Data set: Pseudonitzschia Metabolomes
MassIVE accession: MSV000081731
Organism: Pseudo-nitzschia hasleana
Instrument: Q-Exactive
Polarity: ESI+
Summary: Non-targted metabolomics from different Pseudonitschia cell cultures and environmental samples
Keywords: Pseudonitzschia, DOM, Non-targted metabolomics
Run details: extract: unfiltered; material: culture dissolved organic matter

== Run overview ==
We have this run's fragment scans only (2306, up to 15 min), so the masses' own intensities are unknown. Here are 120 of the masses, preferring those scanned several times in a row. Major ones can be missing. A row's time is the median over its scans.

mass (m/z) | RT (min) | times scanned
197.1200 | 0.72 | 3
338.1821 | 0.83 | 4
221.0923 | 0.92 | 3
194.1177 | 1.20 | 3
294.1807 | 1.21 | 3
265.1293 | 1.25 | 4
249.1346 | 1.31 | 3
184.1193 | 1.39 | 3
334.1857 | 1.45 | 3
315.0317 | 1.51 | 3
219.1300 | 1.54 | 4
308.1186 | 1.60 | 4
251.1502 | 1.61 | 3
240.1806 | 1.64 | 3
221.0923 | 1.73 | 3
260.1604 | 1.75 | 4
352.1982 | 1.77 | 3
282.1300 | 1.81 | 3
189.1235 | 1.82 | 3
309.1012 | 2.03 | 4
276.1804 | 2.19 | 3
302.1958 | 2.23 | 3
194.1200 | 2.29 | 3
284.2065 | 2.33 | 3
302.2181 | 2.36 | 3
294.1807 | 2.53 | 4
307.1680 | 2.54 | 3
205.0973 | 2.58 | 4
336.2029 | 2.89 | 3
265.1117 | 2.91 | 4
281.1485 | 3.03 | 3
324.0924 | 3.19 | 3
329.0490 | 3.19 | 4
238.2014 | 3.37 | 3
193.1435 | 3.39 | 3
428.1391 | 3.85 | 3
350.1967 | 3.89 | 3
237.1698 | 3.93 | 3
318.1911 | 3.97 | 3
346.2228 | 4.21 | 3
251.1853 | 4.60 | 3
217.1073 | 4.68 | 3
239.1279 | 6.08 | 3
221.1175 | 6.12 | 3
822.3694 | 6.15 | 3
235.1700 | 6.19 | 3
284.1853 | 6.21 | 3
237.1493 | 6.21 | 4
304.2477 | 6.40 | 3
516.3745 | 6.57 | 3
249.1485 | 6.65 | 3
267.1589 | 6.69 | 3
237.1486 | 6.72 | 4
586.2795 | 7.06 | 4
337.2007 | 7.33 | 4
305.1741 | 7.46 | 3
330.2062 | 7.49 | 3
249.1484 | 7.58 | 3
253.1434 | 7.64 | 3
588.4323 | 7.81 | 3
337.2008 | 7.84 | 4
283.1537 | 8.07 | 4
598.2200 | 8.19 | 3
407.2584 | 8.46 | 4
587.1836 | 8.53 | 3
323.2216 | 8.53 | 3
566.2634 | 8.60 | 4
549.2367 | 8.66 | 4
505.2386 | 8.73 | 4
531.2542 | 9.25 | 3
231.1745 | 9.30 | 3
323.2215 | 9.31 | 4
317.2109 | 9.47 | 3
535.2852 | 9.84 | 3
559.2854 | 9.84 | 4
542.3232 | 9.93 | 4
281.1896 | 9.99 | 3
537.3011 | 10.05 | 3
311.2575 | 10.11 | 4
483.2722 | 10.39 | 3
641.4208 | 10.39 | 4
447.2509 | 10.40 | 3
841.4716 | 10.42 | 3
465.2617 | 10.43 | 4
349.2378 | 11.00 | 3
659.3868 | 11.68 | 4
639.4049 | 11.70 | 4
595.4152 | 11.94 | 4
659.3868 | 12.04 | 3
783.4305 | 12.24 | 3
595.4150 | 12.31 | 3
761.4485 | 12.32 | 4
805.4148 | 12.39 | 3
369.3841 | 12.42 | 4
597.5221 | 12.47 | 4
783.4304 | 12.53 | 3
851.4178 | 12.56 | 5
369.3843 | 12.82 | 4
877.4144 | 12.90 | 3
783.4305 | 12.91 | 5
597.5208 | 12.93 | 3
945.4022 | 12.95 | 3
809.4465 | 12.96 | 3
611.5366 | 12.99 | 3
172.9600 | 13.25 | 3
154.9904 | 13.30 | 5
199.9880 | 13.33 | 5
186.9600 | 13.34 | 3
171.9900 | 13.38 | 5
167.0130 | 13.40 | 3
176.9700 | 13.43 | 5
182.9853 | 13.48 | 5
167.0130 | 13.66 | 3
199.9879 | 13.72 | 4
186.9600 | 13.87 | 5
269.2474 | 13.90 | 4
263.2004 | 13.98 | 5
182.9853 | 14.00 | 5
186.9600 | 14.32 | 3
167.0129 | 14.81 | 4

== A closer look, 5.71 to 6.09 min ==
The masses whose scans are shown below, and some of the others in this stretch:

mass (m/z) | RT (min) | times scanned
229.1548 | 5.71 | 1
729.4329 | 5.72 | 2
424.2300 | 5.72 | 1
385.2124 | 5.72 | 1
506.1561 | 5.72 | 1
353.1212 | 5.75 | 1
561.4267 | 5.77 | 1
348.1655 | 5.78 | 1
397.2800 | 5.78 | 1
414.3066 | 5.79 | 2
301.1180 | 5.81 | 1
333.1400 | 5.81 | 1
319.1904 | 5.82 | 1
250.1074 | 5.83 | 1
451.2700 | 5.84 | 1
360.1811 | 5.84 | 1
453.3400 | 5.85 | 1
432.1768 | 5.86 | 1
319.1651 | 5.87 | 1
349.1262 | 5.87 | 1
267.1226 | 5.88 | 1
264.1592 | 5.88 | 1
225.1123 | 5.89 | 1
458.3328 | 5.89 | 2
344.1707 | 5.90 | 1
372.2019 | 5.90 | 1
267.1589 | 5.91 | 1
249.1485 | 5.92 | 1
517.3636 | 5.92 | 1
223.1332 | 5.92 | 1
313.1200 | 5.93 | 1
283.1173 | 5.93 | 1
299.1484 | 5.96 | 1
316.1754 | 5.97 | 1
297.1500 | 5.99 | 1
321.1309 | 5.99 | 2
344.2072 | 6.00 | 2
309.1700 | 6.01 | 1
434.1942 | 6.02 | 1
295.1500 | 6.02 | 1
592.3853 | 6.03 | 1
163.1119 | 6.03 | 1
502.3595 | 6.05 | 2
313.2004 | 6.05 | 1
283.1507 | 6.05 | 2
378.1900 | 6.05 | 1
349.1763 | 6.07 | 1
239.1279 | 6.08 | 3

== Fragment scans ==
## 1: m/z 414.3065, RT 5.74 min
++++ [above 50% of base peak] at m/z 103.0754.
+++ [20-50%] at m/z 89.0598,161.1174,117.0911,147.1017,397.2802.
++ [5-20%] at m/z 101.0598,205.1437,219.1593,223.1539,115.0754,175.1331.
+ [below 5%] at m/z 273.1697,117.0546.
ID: Likely formula C19H40O8 ([M+NH4]+, ion C19H44NO8+). Estimated probability 0.93.
Peaks: 89.0598 = C4H9O2+; 101.0598 = C5H9O2+; 103.0754 = C5H11O2+; 115.0754 = C6H11O2+; 117.0546 = C5H9O3+; 117.0911 = C6H13O2+; 147.1017 = C7H15O3+; 161.1174 = C8H17O3+; 175.1331 = C9H19O3+; 205.1437 = C10H21O4+; 219.1593 = C11H23O4+; 223.1539 = C10H23O5+ loss of C9H21NO3; 397.2802 = C19H41O8+ loss of NH3

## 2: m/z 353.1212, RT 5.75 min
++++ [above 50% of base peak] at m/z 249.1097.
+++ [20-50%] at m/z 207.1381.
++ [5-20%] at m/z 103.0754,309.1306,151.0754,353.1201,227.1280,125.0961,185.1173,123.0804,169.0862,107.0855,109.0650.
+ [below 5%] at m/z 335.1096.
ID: Ion formula probably C15H22NaO8+. Estimated probability 0.59.
Peaks: 103.0754 = C5H11O2+; 107.0855 = C8H11+; 109.0650 = C7H9O+; 123.0804 = C8H11O+; 125.0961 = C8H13O+; 151.0754 = C9H11O2+; 169.0862 = C9H13O3+ loss of C6H9NaO5; 185.1173 = C10H17O3+ loss of C5H5NaO5; 207.1381 = C13H19O2+ loss of C2H3NaO6; 227.1280 = C12H19O4+ loss of C3H3NaO4; 249.1097 = C12H18NaO4+ loss of C3H4O4; 309.1306 = C14H22NaO6+ loss of CO2; 335.1096 = C15H20NaO7+ loss of H2O; 353.1201 = C15H22NaO8+ precursor

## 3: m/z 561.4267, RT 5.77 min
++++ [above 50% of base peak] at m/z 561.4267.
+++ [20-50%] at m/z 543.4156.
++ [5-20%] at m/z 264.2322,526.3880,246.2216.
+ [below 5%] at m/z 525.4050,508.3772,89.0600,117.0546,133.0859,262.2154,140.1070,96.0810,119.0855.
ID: Composition C33H57N2O5+; not identified further. Estimated probability 1.00.
Peaks: 96.0810 = C6H10N+; 117.0546 = C5H9O3+; 119.0855 = C9H11+; 140.1070 = C8H14NO+; 246.2216 = C17H28N+; 264.2322 = C17H30NO+; 508.3772 = C33H50NO3+ loss of 2 H2O + NH3; 525.4050 = C33H53N2O3+ loss of 2 H2O; 526.3880 = C33H52NO4+ loss of H2O + NH3; 543.4156 = C33H55N2O4+ loss of H2O; 561.4267 = C33H57N2O5+ precursor

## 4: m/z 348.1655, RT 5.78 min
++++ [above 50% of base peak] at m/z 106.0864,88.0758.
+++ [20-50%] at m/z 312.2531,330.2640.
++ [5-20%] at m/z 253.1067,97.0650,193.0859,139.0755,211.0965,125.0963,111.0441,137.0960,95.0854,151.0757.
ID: Composition C15H26NO8+; not identified further. A better scan would help confirm this. Estimated probability 0.94.
Peaks: 95.0854 = C7H11+; 97.0650 = C6H9O+; 111.0441 = C6H7O2+; 125.0963 = C8H13O+; 137.0960 = C9H13O+; 139.0755 = C8H11O2+; 151.0757 = C9H11O2+ loss of C6H15NO6; 211.0965 = C11H15O4+ loss of C4H11NO4; 253.1067 = C13H17O5+

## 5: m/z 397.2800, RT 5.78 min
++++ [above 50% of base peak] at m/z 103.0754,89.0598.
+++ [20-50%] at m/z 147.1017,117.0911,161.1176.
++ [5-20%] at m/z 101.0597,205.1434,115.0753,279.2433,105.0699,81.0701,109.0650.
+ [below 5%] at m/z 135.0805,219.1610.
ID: Elutes with scan 1, and together they fit one molecule, C19H40O8, as [M+NH4]+ there and [M+H]+ here. That would make the ion C19H41O8+.
Peaks: 81.0701 = C6H9+; 89.0598 = C4H9O2+; 101.0597 = C5H9O2+; 103.0754 = C5H11O2+; 105.0699 = C8H9+; 109.0650 = C7H9O+; 115.0753 = C6H11O2+; 117.0911 = C6H13O2+; 135.0805 = C9H11O+; 147.1017 = C7H15O3+; 161.1176 = C8H17O3+; 205.1434 = C10H21O4+ loss of C9H20O4

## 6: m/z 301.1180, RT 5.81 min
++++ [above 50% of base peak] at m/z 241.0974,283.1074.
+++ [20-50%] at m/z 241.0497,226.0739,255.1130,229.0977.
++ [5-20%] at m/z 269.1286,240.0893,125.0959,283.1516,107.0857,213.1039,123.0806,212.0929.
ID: Composition C16H17N2O4+; not identified further. Estimated probability 0.99.
Peaks: 107.0857 = C8H11+ loss of C8H6N2O4; 123.0806 = C8H11O+ loss of C8H6N2O3; 125.0959 = C8H13O+ loss of C8H4N2O3; 212.0929 = C10H14NO4+ loss of C6H3N; 226.0739 = C13H10N2O2+•; 229.0977 = C13H13N2O2+ loss of C3H4O2; 240.0893 = C14H12N2O2+•; 241.0497 = C14H9O4+ loss of C2H8N2; 241.0974 = C14H13N2O2+ loss of C2H4O2; 255.1130 = C15H15N2O2+ loss of CH2O2; 283.1074 = C16H15N2O3+ loss of H2O

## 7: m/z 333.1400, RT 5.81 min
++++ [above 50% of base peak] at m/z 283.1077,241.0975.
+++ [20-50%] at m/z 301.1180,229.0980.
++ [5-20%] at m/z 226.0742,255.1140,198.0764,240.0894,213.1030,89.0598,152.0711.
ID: By mass alone: 152.0711 C8H10NO2+, 89.0598 C4H9O2+. Formula: undetermined. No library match.

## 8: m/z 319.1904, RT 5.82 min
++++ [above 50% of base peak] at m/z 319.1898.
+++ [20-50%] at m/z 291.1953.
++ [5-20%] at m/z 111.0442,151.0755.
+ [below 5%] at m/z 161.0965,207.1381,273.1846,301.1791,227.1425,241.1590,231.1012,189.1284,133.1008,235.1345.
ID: Composition C19H27O4+; not identified further. Estimated probability 0.99.
Peaks: 111.0442 = C6H7O2+; 133.1008 = C10H13+ loss of C9H14O4; 151.0755 = C9H11O2+ loss of C10H16O2; 161.0965 = C11H13O+ loss of C8H14O3; 189.1284 = C13H17O+ loss of C6H10O3; 207.1381 = C13H19O2+ loss of C6H8O2; 227.1425 = C16H19O+ loss of C3H8O3; 231.1012 = C14H15O3+ loss of C5H12O; 241.1590 = C17H21O+ loss of C2H6O3; 273.1846 = C18H25O2+ loss of CH2O2; 291.1953 = C18H27O3+ loss of CO; 301.1791 = C19H25O3+ loss of H2O; 319.1898 = C19H27O4+ precursor

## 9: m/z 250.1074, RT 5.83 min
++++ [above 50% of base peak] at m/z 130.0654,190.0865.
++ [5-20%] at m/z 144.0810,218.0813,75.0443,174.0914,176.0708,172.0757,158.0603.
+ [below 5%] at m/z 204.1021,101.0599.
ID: Likely formula C13H15NO4 ([M+H]+, ion C13H16NO4+). Estimated probability 0.87.
Peaks: 75.0443 = C3H7O2+ loss of C10H9NO2; 101.0599 = C5H9O2+ loss of C8H7NO2; 130.0654 = C9H8N+ loss of C4H8O4; 144.0810 = C10H10N+ loss of C3H6O4; 158.0603 = C10H8NO+ loss of C3H8O3; 172.0757 = C11H10NO+ loss of C2H6O3; 174.0914 = C11H12NO+ loss of C2H4O3; 176.0708 = C10H10NO2+ loss of C3H6O2; 190.0865 = C11H12NO2+ loss of C2H4O2; 204.1021 = C12H14NO2+ loss of CH2O2; 218.0813 = C12H12NO3+ loss of CH4O

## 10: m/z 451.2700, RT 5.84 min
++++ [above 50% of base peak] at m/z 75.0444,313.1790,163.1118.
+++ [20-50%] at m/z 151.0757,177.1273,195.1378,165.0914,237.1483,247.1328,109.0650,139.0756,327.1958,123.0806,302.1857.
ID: By mass alone: 163.1118 C11H15O+, 151.0757 C9H11O2+, 123.0806 C8H11O+, 109.0650 C7H9O+, 75.0444 C3H7O2+. Tentative formulas, best first: C26H35N4O3+ 0.44. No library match.

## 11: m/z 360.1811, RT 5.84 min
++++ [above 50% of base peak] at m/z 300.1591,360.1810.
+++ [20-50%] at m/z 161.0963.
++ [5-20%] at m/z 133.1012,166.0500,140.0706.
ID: Composition C20H26NO5+; not identified further. Estimated probability 0.98.
Peaks: 133.1012 = C10H13+; 140.0706 = C7H10NO2+; 161.0963 = C11H13O+ loss of C9H13NO4; 166.0500 = C8H8NO3+ loss of C12H18O2; 300.1591 = C18H22NO3+ loss of C2H4O2; 360.1810 = C20H26NO5+ precursor

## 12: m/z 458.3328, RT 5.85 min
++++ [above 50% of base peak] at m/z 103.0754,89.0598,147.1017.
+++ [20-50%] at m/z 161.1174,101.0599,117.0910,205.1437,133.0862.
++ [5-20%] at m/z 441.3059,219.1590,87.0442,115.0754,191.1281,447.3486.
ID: Likely formula C21H44O9 ([M+NH4]+, ion C21H48NO9+). Estimated probability 0.92.
Peaks: 87.0442 = C4H7O2+; 89.0598 = C4H9O2+; 101.0599 = C5H9O2+; 103.0754 = C5H11O2+; 115.0754 = C6H11O2+; 117.0910 = C6H13O2+; 133.0862 = C6H13O3+; 147.1017 = C7H15O3+; 161.1174 = C8H17O3+; 191.1281 = C9H19O4+; 205.1437 = C10H21O4+; 219.1590 = C11H23O4+; 441.3059 = C21H45O9+ loss of NH3

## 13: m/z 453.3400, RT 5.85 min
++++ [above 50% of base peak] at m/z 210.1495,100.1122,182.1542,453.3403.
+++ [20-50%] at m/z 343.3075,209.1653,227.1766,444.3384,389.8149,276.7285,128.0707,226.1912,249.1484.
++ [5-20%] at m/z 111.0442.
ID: By mass alone: 128.0707 C6H10NO2+, 111.0442 C6H7O2+, 100.1122 C6H14N+. Formula: undetermined. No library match.

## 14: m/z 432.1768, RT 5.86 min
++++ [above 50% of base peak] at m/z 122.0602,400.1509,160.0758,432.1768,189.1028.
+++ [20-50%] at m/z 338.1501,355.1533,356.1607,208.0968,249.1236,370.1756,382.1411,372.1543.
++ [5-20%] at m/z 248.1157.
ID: Composition C21H26N3O7+; not identified further. Estimated probability 0.95.
Peaks: 122.0602 = C7H8NO+; 160.0758 = C10H10NO+; 189.1028 = C11H13N2O+; 208.0968 = C11H14NO3+; 248.1157 = C13H16N2O3+•; 249.1236 = C13H17N2O3+ loss of C8H9NO4; 338.1501 = C19H20N3O3+ loss of C2H6O4; 356.1607 = C19H22N3O4+ loss of C2H4O3; 370.1756 = C20H24N3O4+ loss of CH2O3; 372.1543 = C19H22N3O5+ loss of C2H4O2; 382.1411 = C20H20N3O5+; 400.1509 = C20H22N3O6+ loss of CH4O; 432.1768 = C21H26N3O7+ precursor

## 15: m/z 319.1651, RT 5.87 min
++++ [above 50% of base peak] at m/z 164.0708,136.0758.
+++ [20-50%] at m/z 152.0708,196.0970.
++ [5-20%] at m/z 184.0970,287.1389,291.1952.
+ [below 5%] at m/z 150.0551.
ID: Likely formula C17H22N2O4 ([M+H]+, ion C17H23N2O4+). Estimated probability 0.92.
Peaks: 136.0758 = C8H10NO+ loss of C9H13NO3; 150.0551 = C8H8NO2+ loss of C9H15NO2; 152.0708 = C8H10NO2+ loss of C9H13NO2; 164.0708 = C9H10NO2+ loss of C8H13NO2; 184.0970 = C9H14NO3+ loss of C8H9NO; 196.0970 = C10H14NO3+ loss of C7H9NO; 287.1389 = C16H19N2O3+ loss of CH4O

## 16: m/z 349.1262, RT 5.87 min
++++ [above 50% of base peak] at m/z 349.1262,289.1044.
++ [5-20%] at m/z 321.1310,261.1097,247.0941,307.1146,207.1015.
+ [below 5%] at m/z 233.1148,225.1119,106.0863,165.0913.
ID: Likely formula C16H22O7 ([M+Na]+, ion C16H22NaO7+). Estimated probability 0.98.
Peaks: 165.0913 = C10H13O2+ loss of C6H9NaO5; 207.1015 = C12H15O3+ loss of C4H7NaO4; 225.1119 = C12H17O4+ loss of C4H5NaO3; 233.1148 = C12H18NaO3+ loss of C4H4O4; 247.0941 = C12H16NaO4+ loss of C4H6O3; 261.1097 = C13H18NaO4+ loss of C3H4O3; 289.1044 = C14H18NaO5+ loss of C2H4O2; 307.1146 = C14H20NaO6+ loss of C2H2O; 321.1310 = C15H22NaO6+ loss of CO; 349.1262 = C16H22NaO7+ precursor

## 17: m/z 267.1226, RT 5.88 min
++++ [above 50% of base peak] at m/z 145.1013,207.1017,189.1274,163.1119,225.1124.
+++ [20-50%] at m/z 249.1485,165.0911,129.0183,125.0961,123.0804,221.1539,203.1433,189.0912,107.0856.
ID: Composition C14H19O5+; not identified further. Estimated probability 1.00.
Peaks: 107.0856 = C8H11+ loss of C6H8O5; 123.0804 = C8H11O+ loss of C6H8O4; 125.0961 = C8H13O+ loss of C6H6O4; 129.0183 = C5H5O4+ loss of C9H14O; 145.1013 = C11H13+ loss of C3H6O5; 163.1119 = C11H15O+ loss of C3H4O4; 165.0911 = C10H13O2+ loss of C4H6O3; 189.0912 = C12H13O2+ loss of C2H6O3; 189.1274 = C13H17O+ loss of CH2O4; 207.1017 = C12H15O3+ loss of C2H4O2; 225.1124 = C12H17O4+ loss of C2H2O

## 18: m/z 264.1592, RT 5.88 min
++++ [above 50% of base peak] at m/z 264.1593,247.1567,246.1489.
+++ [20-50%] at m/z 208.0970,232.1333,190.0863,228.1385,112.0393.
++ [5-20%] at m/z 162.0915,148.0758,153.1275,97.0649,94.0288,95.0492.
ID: Composition C15H22NO3+; not identified further. Estimated probability 1.00.
Peaks: 94.0288 = C5H4NO+ loss of C10H18O2; 95.0492 = C6H7O+ loss of C9H15NO2; 97.0649 = C6H9O+ loss of C9H13NO2; 112.0393 = C5H6NO2+ loss of C10H16O; 148.0758 = C9H10NO+ loss of C6H12O2; 153.1275 = C10H17O+ loss of C5H5NO2; 162.0915 = C10H12NO+ loss of C5H10O2; 190.0863 = C11H12NO2+ loss of C4H10O; 208.0970 = C11H14NO3+ loss of C4H8; 228.1385 = C15H18NO+ loss of 2 H2O; 232.1333 = C14H18NO2+ loss of CH4O; 246.1489 = C15H20NO2+ loss of H2O; 247.1567 = C15H21NO2+•; 264.1593 = C15H22NO3+ precursor

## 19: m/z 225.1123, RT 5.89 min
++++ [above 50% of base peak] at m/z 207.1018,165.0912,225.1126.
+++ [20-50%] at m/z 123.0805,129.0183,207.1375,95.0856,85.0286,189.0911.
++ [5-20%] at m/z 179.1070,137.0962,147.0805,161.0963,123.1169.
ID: Composition C12H17O4+; not identified further. Estimated probability 1.00.
Peaks: 85.0286 = C4H5O2+ loss of C8H12O2; 95.0856 = C7H11+ loss of C5H6O4; 123.0805 = C8H11O+ loss of C4H6O3; 123.1169 = C9H15+ loss of C3H2O4; 129.0183 = C5H5O4+ loss of C7H12; 137.0962 = C9H13O+ loss of C3H4O3; 147.0805 = C10H11O+ loss of C2H6O3; 161.0963 = C11H13O+ loss of CH2O2 + H2O; 165.0912 = C10H13O2+ loss of C2H4O2; 179.1070 = C11H15O2+ loss of CH2O2; 189.0911 = C12H13O2+ loss of 2 H2O; 207.1018 = C12H15O3+ loss of H2O; 225.1126 = C12H17O4+ precursor

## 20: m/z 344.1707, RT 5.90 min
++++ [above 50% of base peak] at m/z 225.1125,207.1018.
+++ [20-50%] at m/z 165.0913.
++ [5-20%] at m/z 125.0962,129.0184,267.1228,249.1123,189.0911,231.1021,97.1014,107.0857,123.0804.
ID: Appears at about the same time as scan 16, and together they fit one molecule, C16H22O7, as [M+Na]+ there and [M+NH4]+ here. So this ion is probably C16H26NO7+.
Peaks: 97.1014 = C7H13+; 107.0857 = C8H11+; 123.0804 = C8H11O+; 125.0962 = C8H13O+; 129.0184 = C5H5O4+; 165.0913 = C10H13O2+ loss of C6H13NO5; 189.0911 = C12H13O2+; 207.1018 = C12H15O3+ loss of C4H11NO4; 225.1125 = C12H17O4+ loss of C4H9NO3; 231.1021 = C14H15O3+; 249.1123 = C14H17O4+; 267.1228 = C14H19O5+ loss of C2H7NO2

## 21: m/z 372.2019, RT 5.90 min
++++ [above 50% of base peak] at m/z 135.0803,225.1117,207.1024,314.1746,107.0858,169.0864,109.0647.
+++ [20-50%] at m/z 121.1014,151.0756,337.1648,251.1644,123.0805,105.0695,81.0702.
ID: Ion formula probably C18H30NO7+. A better scan would help confirm this. Estimated probability 0.80.
Peaks: 81.0702 = C6H9+; 105.0695 = C8H9+; 107.0858 = C8H11+; 109.0647 = C7H9O+; 121.1014 = C9H13+; 123.0805 = C8H11O+; 135.0803 = C9H11O+; 151.0756 = C9H11O2+; 169.0864 = C9H13O3+; 207.1024 = C12H15O3+ loss of C6H15NO4; 225.1117 = C12H17O4+ loss of C6H13NO3; 251.1644 = C15H23O3+ loss of C3H7NO4; 337.1648 = C18H25O6+ loss of H2O + NH3

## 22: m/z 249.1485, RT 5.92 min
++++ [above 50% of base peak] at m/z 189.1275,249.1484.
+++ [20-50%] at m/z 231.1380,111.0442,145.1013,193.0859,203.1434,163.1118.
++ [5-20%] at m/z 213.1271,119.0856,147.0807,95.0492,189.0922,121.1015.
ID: Composition C15H21O3+; not identified further. Estimated probability 1.00.
Peaks: 95.0492 = C6H7O+ loss of C9H14O2; 111.0442 = C6H7O2+ loss of C9H14O; 119.0856 = C9H11+ loss of C6H10O3; 121.1015 = C9H13+ loss of C6H8O3; 145.1013 = C11H13+ loss of C4H8O3; 147.0807 = C10H11O+ loss of C5H10O2; 163.1118 = C11H15O+ loss of C4H6O2; 189.1275 = C13H17O+ loss of C2H4O2; 193.0859 = C11H13O3+ loss of C4H8; 203.1434 = C14H19O+ loss of CH2O2; 213.1271 = C15H17O+ loss of 2 H2O; 231.1380 = C15H19O2+ loss of H2O; 249.1484 = C15H21O3+ precursor

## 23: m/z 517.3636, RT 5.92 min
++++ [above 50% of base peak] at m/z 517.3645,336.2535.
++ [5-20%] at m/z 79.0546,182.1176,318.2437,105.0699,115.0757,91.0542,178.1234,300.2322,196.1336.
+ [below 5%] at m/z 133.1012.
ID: Composition C30H49N2O5+; not identified further. Estimated probability 0.99.
Peaks: 79.0546 = C6H7+; 91.0542 = C7H7+; 105.0699 = C8H9+; 115.0757 = C6H11O2+; 133.1012 = C10H13+; 178.1234 = C11H16NO+; 182.1176 = C10H16NO2+; 196.1336 = C11H18NO2+; 300.2322 = C20H30NO+; 318.2437 = C20H32NO2+ loss of C10H17NO3; 336.2535 = C20H34NO3+ loss of C10H15NO2; 517.3645 = C30H49N2O5+ precursor

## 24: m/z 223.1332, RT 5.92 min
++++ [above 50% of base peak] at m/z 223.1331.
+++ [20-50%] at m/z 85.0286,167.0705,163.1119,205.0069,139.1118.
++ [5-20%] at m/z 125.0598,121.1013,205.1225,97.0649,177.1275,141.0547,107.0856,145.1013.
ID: Composition C13H19O3+; not identified further. Estimated probability 0.99.
Peaks: 85.0286 = C4H5O2+ loss of C9H14O; 97.0649 = C6H9O+ loss of C7H10O2; 107.0856 = C8H11+ loss of C5H8O3; 121.1013 = C9H13+ loss of C4H6O3; 125.0598 = C7H9O2+ loss of C6H10O; 139.1118 = C9H15O+ loss of C4H4O2; 141.0547 = C7H9O3+ loss of C6H10; 145.1013 = C11H13+ loss of C2H6O3; 163.1119 = C11H15O+ loss of C2H4O2; 167.0705 = C9H11O3+ loss of C4H8; 177.1275 = C12H17O+ loss of CH2O2; 205.1225 = C13H17O2+ loss of H2O; 223.1331 = C13H19O3+ precursor

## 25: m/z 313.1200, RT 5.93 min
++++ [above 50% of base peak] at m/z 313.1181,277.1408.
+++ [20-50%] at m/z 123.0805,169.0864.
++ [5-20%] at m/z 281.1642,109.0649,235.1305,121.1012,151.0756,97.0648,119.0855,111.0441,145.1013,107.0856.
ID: By mass alone: 169.0864 C9H13O3+, 145.1013 C11H13+, 123.0805 C8H11O+, 121.1012 C9H13+, 119.0855 C9H11+, 111.0441 C6H7O2+, 109.0649 C7H9O+, 107.0856 C8H11+, 97.0648 C6H9O+. Formula: undetermined. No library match.

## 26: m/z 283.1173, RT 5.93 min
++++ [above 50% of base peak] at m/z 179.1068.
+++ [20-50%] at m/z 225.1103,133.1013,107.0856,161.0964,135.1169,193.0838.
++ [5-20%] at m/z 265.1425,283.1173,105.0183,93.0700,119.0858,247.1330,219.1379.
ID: Likely formula C14H18O6 ([M+H]+, ion C14H19O6+). Estimated probability 0.81.
Peaks: 93.0700 = C7H9+ loss of C7H10O6; 105.0183 = C3H5O4+ loss of C11H14O2; 107.0856 = C8H11+ loss of C6H8O6; 119.0858 = C9H11+ loss of C5H8O6; 133.1013 = C10H13+ loss of C4H6O6; 135.1169 = C10H15+ loss of C4H4O6; 161.0964 = C11H13O+ loss of C3H6O5; 179.1068 = C11H15O2+ loss of C3H4O4; 283.1173 = C14H19O6+ precursor

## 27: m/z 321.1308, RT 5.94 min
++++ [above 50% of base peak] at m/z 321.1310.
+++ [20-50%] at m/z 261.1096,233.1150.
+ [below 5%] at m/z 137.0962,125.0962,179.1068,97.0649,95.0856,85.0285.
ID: Likely formula C15H22O6 ([M+Na]+, ion C15H22NaO6+). Estimated probability 0.94.
Peaks: 85.0285 = C4H5O2+; 95.0856 = C7H11+; 97.0649 = C6H9O+; 125.0962 = C8H13O+ loss of C7H9NaO5; 137.0962 = C9H13O+ loss of C6H9NaO5; 179.1068 = C11H15O2+ loss of C4H7NaO4; 233.1150 = C12H18NaO3+ loss of C3H4O3; 261.1096 = C13H18NaO4+ loss of C2H4O2; 321.1310 = C15H22NaO6+ precursor

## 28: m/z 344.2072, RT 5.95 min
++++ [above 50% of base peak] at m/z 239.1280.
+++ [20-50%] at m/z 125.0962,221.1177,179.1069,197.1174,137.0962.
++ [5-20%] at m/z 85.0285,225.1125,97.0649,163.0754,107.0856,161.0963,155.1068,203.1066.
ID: Likely formula C17H26O6 ([M+NH4]+, ion C17H30NO6+). Estimated probability 0.79.
Peaks: 85.0285 = C4H5O2+; 97.0649 = C6H9O+; 107.0856 = C8H11+; 125.0962 = C8H13O+; 137.0962 = C9H13O+; 155.1068 = C9H15O2+ loss of C8H15NO4; 161.0963 = C11H13O+; 163.0754 = C10H11O2+; 179.1069 = C11H15O2+ loss of C6H15NO4; 197.1174 = C11H17O3+ loss of C6H13NO3; 225.1125 = C12H17O4+ loss of C5H13NO2; 239.1280 = C13H19O4+ loss of C4H11NO2

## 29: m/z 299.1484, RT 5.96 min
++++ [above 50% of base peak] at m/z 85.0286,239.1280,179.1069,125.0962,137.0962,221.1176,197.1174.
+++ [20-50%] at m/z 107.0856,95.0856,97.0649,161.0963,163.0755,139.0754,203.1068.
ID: Comes out with scan 27, and the two masses fit one molecule, C15H22O6, as [M+Na]+ there and [M+H]+ here. So this ion is probably C15H23O6+.
Peaks: 85.0286 = C4H5O2+; 95.0856 = C7H11+; 97.0649 = C6H9O+; 107.0856 = C8H11+ loss of C7H12O6; 125.0962 = C8H13O+ loss of C7H10O5; 137.0962 = C9H13O+ loss of C6H10O5; 139.0754 = C8H11O2+ loss of C7H12O4; 161.0963 = C11H13O+ loss of C4H10O5; 163.0755 = C10H11O2+ loss of C5H12O4; 179.1069 = C11H15O2+ loss of C4H8O4; 197.1174 = C11H17O3+ loss of C4H6O3; 203.1068 = C13H15O2+; 221.1176 = C13H17O3+ loss of C2H6O3; 239.1280 = C13H19O4+ loss of C2H4O2

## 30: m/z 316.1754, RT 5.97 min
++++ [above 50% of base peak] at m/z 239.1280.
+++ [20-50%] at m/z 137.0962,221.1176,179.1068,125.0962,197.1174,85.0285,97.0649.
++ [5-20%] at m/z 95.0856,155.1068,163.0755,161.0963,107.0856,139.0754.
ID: Elutes with scan 27, and together they fit one molecule, C15H22O6, as [M+Na]+ there and [M+NH4]+ here. That would make the ion C15H26NO6+.
Peaks: 85.0285 = C4H5O2+; 95.0856 = C7H11+; 97.0649 = C6H9O+; 107.0856 = C8H11+; 125.0962 = C8H13O+ loss of C7H13NO5; 137.0962 = C9H13O+ loss of C6H13NO5; 139.0754 = C8H11O2+ loss of C7H15NO4; 155.1068 = C9H15O2+ loss of C6H11NO4; 161.0963 = C11H13O+; 163.0755 = C10H11O2+; 179.1068 = C11H15O2+ loss of C4H11NO4; 197.1174 = C11H17O3+ loss of C4H9NO3; 221.1176 = C13H17O3+; 239.1280 = C13H19O4+ loss of C2H7NO2

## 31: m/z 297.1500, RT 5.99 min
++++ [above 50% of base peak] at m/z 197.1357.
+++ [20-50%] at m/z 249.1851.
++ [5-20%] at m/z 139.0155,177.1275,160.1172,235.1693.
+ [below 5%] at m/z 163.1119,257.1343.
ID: Ion formula probably C19H21O3+. May be an in-source fragment. Much of the strong signal is not assigned to this ion.

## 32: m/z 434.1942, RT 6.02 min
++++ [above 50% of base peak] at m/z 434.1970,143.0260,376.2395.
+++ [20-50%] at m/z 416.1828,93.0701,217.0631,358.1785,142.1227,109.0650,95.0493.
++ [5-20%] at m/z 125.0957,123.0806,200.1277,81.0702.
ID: Mass differences fit H2O to 416.1828. By mass alone: 142.1227 C8H16NO+, 123.0806 C8H11O+, 109.0650 C7H9O+, 95.0493 C6H7O+, 93.0701 C7H9+, 81.0702 C6H9+. Formula: undetermined. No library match.

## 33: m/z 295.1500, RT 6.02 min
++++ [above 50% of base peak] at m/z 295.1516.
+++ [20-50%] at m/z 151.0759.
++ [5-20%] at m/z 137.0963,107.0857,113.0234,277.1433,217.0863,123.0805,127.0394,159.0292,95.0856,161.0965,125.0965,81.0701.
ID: Ion formula probably C11H23N2O7+. This spectrum alone may not be enough to confirm it. Estimated probability 0.58.
Peaks: 81.0701 = C6H9+; 95.0856 = C7H11+; 107.0857 = C8H11+; 113.0234 = C5H5O3+; 123.0805 = C8H11O+; 125.0965 = C8H13O+ loss of C3H10N2O6; 127.0394 = C6H7O3+; 137.0963 = C9H13O+; 151.0759 = C9H11O2+; 159.0292 = C6H7O5+; 295.1516 = C11H23N2O7+ precursor

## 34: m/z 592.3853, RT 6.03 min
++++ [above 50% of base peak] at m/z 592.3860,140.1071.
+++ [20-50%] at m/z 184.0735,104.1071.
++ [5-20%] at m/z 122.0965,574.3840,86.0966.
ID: Tentative formulas, best first: C33H54NO8+ 0.60. Under C33H54NO8+: assigned product ions: 140.1071 C8H14NO+, 122.0965 C8H12N+, 104.1071 C5H14NO+, 86.0966 C5H12N+. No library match.

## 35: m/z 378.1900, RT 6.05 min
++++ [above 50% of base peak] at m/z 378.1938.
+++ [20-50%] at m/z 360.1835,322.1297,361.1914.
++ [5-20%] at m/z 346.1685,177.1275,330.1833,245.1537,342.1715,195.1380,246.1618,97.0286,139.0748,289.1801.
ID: By mass alone: 97.0286 C5H5O2+. Formula: undetermined. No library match.

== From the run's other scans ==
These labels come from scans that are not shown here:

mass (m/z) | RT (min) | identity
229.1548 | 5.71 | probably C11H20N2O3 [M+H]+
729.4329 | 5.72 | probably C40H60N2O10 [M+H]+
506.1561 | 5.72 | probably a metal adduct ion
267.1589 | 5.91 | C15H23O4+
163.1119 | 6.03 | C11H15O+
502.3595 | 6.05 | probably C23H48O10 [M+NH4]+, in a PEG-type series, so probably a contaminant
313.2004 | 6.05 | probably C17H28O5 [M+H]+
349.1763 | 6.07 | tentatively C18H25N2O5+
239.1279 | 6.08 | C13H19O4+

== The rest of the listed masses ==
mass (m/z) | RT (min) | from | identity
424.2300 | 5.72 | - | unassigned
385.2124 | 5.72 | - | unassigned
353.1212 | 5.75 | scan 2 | tentatively C15H22NaO8+
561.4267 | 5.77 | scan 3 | C33H57N2O5+
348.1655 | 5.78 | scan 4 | probably C15H26NO8+
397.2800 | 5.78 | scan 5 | probably C19H40O8 [M+H]+
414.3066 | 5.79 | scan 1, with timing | probably [M+NH4]+ of the molecule that gives 397.2800 (C19H40O8)
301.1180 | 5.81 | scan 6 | C16H17N2O4+
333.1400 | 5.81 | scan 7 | unassigned
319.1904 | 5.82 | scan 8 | C19H27O4+
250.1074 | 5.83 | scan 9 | probably C13H15NO4 [M+H]+
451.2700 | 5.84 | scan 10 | unassigned
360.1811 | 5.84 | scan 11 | C20H26NO5+
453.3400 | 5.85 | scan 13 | unassigned
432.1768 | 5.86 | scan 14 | C21H26N3O7+
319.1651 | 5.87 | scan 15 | probably C17H22N2O4 [M+H]+
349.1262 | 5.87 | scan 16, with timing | probably [M+Na]+ of the molecule that gives 344.1707 (C16H22O7)
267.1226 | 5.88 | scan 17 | C14H19O5+
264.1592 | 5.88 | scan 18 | C15H22NO3+
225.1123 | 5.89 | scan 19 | C12H17O4+
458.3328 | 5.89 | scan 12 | probably C21H44O9 [M+NH4]+, in a PEG-type series, so probably a contaminant
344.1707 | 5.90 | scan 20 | probably C16H22O7 [M+NH4]+
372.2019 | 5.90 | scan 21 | tentatively C18H30NO7+
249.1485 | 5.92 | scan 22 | C15H21O3+
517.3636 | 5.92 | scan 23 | C30H49N2O5+
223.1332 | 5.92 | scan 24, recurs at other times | C13H19O3+ (perhaps background, or a peak's tail)
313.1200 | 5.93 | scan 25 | unassigned
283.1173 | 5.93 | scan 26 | probably C14H18O6 [M+H]+
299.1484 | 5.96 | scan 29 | probably C15H22O6 [M+H]+
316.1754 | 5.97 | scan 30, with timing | probably [M+NH4]+ of the molecule that gives 299.1484 (C15H22O6)
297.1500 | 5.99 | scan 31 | tentatively C19H21O3+ (the spectrum may be mixed)
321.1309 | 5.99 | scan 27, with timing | probably [M+Na]+ of the molecule that gives 299.1484 (C15H22O6)
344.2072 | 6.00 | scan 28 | probably C17H26O6 [M+NH4]+
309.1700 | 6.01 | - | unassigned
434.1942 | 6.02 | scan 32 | unassigned
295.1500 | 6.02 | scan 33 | tentatively C11H23N2O7+
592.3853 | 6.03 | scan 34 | unassigned
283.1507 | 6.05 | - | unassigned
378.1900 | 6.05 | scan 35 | unassigned

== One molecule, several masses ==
- At 5.78 min, 2 masses probably come from one molecule, C19H40O8: 397.2800 [M+H]+ and 414.3066 [M+NH4]+.
- At 5.90 min, 2 masses probably come from one molecule, C16H22O7: 344.1707 [M+NH4]+ and 349.1262 [M+Na]+.
- At 5.96 min, 3 masses probably come from one molecule, C15H22O6: 299.1484 [M+H]+, 321.1309 [M+Na]+ and 316.1754 [M+NH4]+.